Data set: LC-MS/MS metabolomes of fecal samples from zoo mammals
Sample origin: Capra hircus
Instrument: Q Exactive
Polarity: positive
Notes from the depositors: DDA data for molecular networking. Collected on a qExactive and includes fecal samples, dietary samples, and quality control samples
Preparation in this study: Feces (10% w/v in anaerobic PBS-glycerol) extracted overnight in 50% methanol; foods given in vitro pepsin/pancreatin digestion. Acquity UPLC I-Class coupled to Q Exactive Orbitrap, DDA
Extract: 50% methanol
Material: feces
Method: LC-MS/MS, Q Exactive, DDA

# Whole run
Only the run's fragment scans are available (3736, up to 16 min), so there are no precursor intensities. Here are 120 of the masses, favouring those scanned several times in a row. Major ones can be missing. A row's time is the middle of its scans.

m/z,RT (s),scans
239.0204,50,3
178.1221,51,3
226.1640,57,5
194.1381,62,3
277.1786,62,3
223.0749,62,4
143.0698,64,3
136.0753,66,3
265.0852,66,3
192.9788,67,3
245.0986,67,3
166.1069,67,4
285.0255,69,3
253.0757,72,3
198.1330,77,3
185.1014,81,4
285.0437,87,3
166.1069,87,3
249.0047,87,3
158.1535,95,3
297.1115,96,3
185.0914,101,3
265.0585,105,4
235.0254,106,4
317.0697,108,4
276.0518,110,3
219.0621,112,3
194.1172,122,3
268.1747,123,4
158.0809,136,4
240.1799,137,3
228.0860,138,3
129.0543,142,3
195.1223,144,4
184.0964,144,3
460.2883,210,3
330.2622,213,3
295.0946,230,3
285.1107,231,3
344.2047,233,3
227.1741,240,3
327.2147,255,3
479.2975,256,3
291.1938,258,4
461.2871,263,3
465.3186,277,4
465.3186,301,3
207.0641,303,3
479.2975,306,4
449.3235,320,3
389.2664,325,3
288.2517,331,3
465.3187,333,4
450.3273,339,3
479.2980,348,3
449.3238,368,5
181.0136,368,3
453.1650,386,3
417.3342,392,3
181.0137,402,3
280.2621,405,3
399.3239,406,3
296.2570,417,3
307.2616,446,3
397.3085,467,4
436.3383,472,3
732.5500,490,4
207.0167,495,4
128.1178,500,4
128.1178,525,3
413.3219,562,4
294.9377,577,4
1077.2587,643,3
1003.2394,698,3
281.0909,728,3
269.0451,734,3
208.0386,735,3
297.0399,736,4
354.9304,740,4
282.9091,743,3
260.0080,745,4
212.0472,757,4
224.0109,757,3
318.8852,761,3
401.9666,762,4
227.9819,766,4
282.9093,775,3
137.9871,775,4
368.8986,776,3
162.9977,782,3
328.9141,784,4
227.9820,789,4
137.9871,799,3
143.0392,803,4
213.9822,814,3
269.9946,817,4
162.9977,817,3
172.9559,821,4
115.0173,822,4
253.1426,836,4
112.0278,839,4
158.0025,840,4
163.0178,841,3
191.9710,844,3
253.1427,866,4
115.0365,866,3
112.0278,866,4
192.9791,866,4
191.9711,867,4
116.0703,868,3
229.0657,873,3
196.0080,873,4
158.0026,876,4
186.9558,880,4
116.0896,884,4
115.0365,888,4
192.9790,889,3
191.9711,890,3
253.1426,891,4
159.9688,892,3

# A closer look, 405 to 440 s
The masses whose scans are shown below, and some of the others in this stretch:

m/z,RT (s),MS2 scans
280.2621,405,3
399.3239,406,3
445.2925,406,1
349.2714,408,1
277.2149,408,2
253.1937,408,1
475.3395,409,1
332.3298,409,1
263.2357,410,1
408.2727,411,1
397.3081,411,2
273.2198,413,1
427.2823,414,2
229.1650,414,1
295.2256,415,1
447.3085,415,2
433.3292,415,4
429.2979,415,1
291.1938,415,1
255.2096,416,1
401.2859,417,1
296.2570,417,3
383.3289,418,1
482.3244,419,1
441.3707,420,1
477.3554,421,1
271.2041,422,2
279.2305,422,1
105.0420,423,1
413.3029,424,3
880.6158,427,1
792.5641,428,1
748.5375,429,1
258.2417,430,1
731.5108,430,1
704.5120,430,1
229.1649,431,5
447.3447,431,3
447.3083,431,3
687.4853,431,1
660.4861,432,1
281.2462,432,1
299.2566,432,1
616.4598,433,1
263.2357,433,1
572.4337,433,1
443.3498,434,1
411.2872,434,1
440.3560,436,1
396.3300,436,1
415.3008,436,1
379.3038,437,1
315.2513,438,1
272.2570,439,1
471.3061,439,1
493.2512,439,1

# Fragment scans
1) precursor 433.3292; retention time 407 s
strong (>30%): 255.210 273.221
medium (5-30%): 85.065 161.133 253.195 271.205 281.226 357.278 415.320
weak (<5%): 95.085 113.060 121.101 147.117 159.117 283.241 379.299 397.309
The ion is C27H45O4+.

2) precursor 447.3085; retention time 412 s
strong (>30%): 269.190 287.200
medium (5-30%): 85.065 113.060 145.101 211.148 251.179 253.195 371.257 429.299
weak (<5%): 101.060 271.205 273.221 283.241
The ion is C27H43O5+. Class: Steroids and steroid derivatives.

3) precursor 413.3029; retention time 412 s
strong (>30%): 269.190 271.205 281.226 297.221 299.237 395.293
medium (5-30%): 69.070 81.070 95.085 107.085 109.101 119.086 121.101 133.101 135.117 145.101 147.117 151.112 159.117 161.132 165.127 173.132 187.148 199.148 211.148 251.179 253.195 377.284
The ion is C27H41O3+.

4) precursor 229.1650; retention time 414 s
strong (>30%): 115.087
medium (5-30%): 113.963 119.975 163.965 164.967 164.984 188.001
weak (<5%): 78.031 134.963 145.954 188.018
The ion is C10H21N4O2+.

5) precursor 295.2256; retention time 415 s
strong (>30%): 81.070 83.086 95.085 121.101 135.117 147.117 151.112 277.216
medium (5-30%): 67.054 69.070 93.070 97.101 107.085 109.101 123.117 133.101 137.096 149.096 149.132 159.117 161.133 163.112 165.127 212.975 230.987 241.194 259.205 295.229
The ion is C18H31O3+.

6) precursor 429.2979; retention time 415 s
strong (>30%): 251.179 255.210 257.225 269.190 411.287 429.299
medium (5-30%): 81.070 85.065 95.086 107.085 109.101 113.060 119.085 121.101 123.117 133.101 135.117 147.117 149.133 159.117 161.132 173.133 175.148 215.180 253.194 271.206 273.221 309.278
The ion is C27H41O4+. Class: Steroids and steroid derivatives.
Possible structures for C27H40O4 [M+H]+ (probability):
  Neoruscogenin, C=C1CCC2(OC1)OC1CC3C4CC=C5CC(O)CC(O)C5(C)C4CCC3(C)C1C2C, p=10%
  none of these, p=90%

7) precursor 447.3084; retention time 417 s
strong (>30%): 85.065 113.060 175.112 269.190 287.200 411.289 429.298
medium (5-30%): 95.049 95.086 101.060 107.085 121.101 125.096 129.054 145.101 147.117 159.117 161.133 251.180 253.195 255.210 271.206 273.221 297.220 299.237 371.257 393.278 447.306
The ion is C27H43O5+.

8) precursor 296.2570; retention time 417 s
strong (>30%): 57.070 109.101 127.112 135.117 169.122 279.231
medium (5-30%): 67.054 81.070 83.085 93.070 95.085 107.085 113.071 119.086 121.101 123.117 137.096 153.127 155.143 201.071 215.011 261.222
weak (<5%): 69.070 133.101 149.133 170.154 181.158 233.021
The ion is C18H34NO2+.

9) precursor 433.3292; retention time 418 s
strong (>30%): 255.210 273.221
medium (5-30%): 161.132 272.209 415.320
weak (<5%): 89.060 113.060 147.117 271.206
The ion is C27H45O4+.

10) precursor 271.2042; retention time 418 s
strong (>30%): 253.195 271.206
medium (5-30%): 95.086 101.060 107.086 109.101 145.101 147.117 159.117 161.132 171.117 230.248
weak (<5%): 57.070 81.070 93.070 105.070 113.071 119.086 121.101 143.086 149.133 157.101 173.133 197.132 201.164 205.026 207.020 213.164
The ion is C19H27O+. Class: Steroids and steroid derivatives.

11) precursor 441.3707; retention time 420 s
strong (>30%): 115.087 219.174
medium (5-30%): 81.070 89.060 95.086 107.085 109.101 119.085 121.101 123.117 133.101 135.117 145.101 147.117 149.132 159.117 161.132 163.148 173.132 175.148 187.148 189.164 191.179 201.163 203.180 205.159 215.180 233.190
The ion is C30H49O2+. Class: Prenol lipids.
Possible structures for C30H48O2 [M+H]+ (probability):
  Soyaspongenol C, CC1(C)C=CC2(C)CCC3(C)C(=CCC4C5(C)CCC(O)C(C)(CO)C5CCC43C)C2C1, p=12%
  none of these, p=88%

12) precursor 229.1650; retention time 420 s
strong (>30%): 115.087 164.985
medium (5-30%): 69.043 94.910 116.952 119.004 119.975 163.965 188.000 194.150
The ion is C10H21N4O2+.

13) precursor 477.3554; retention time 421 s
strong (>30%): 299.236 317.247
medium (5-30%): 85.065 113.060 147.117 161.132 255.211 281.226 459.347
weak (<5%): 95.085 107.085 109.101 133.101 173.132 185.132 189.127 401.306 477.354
The ion is C29H49O5+.

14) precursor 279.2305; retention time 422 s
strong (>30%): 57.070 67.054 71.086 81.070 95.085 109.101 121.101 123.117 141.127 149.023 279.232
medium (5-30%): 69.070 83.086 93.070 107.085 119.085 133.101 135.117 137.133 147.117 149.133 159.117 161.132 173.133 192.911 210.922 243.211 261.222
The ion is C18H31O2+. Class: Fatty Acyls.

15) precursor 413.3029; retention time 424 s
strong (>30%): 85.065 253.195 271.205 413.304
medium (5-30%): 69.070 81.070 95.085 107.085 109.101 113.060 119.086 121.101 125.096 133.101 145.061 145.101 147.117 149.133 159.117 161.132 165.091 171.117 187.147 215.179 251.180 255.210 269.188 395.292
The ion is C27H41O3+. Class: Steroids and steroid derivatives.
Possible structures (probability):
  CC1CCC2(OC1)OC1CC3C4CC(O)C5CC(O)CCC5(C)C4CCC3(C)C1C2(C)O as [M+H-2H2O]+, p=8%
  CC1COC23OC4CC5C6CCC7CC(=O)CCC7(C)C6CCC5(C)C4C2(C)C3C1 as [M+H]+, p=7%
  none of these, p=85%

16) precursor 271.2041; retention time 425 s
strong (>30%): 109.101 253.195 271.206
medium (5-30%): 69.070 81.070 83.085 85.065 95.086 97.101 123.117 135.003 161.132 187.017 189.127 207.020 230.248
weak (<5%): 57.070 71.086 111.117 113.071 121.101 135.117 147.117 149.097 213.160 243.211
The ion is C19H27O+.

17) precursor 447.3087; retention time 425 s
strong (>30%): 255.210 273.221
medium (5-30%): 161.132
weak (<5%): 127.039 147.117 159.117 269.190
The ion is C27H43O5+. Class: Steroids and steroid derivatives.

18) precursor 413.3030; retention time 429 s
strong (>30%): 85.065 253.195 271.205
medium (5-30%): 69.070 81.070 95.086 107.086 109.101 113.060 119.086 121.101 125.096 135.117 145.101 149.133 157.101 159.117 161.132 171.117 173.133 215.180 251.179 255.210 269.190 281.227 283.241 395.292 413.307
The ion is C27H41O3+. Class: Steroids and steroid derivatives.

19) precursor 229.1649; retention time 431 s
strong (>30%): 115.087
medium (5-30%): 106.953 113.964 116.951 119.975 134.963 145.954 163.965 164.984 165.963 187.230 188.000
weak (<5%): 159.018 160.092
The ion is C10H21N4O2+.

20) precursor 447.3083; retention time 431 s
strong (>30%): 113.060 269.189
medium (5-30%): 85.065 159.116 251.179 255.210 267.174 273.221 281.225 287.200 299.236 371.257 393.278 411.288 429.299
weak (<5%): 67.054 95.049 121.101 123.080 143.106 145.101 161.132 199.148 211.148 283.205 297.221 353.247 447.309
The ion is C27H43O5+.

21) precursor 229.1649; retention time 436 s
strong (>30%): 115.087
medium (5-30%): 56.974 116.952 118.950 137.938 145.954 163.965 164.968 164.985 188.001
The ion is C10H21N4O2+.

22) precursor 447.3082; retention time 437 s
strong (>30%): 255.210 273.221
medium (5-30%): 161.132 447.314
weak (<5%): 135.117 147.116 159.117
The ion is C27H43O5+. Class: Steroids and steroid derivatives.

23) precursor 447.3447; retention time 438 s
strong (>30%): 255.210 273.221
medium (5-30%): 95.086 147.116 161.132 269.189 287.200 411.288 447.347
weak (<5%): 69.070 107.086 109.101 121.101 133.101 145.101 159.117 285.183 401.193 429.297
Level 3: related to the [M+H]+ ion of Tigogenin, CC1CCC2(OC1)OC1CC3C4CCC5CC(O)CCC5(C)C4CCC3(C)C1C2C, with +CH2O (+30.0106 Da). (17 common, 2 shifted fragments) Ion C28H47O4+, neutral C28H46O4. The link is tentative.

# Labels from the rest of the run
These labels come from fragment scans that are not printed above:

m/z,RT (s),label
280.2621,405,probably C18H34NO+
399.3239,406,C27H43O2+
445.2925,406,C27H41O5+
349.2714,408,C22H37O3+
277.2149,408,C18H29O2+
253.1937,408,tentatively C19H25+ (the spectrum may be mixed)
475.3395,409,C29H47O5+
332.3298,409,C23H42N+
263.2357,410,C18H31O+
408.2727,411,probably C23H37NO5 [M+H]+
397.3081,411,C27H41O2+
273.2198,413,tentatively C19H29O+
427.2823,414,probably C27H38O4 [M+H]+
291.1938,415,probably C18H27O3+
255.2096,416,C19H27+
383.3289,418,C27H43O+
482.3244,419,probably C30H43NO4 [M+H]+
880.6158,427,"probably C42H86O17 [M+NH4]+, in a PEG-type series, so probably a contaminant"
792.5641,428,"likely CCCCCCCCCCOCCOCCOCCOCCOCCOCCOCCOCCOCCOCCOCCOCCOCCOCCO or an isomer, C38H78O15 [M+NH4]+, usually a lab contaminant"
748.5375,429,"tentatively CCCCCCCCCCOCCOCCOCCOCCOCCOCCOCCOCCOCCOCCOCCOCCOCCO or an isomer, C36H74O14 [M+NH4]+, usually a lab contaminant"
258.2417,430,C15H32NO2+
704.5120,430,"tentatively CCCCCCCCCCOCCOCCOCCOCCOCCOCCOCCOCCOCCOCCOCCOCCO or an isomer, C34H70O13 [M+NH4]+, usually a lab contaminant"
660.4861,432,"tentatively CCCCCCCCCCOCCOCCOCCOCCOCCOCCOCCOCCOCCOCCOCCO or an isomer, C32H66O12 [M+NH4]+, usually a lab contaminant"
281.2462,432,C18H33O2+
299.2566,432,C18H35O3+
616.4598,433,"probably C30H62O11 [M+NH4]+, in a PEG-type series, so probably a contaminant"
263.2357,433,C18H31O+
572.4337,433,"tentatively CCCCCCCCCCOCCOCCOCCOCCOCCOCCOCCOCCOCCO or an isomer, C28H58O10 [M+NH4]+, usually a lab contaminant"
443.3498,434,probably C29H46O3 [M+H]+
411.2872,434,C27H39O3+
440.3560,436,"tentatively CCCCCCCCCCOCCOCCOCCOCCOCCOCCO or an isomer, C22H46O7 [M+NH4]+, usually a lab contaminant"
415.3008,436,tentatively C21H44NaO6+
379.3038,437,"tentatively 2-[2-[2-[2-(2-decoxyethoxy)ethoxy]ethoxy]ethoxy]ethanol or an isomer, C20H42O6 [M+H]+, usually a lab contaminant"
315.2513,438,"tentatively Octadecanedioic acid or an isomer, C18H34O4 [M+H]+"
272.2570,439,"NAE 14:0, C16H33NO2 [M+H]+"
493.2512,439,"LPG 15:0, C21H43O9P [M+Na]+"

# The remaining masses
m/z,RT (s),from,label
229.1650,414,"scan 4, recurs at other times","C10H21N4O2+ (perhaps background, or a peak's tail)"
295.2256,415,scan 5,C18H31O3+
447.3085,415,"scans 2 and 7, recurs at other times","C27H43O5+ (perhaps background, or a peak's tail)"
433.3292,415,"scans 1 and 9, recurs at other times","C27H45O4+ (perhaps background, or a peak's tail)"
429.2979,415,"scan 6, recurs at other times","C27H41O4+ (perhaps background, or a peak's tail)"
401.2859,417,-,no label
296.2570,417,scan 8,C18H34NO2+
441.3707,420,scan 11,C30H49O2+
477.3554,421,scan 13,C29H49O5+
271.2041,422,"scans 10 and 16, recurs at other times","C19H27O+ (perhaps background, or a peak's tail)"
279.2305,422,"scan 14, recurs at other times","C18H31O2+ (perhaps background, or a peak's tail)"
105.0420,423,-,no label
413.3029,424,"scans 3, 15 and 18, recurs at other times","C27H41O3+ (perhaps background, or a peak's tail)"
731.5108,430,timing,"probably [M+H]+ of the molecule that gives 748.5375 (C36H74O14), usually a lab contaminant"
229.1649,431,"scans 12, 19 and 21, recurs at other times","C10H21N4O2+ (perhaps background, or a peak's tail)"
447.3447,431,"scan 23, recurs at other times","probably C28H46O4 [M+H]+ (perhaps background, or a peak's tail)"
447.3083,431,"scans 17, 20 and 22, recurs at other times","C27H43O5+ (perhaps background, or a peak's tail)"
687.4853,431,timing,"probably [M+H]+ of the molecule that gives 704.5120 (C34H70O13), usually a lab contaminant"
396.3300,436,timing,"probably [M+NH4]+ of the molecule that gives 379.3038 (C20H42O6), usually a lab contaminant"
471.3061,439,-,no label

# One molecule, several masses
- At 429 s, 2 masses probably come from one molecule, tentatively CCCCCCCCCCOCCOCCOCCOCCOCCOCCOCCOCCOCCOCCOCCOCCOCCO or an isomer (C36H74O14), usually a lab contaminant: 748.5375 [M+NH4]+ and 731.5108 [M+H]+.
- At 430 s, 2 masses probably come from one molecule, tentatively CCCCCCCCCCOCCOCCOCCOCCOCCOCCOCCOCCOCCOCCOCCOCCO or an isomer (C34H70O13), usually a lab contaminant: 704.5120 [M+NH4]+ and 687.4853 [M+H]+.
- At 437 s, 2 masses probably come from one molecule, tentatively 2-[2-[2-[2-(2-decoxyethoxy)ethoxy]ethoxy]ethoxy]ethanol or an isomer (C20H42O6), usually a lab contaminant: 379.3038 [M+H]+ and 396.3300 [M+NH4]+.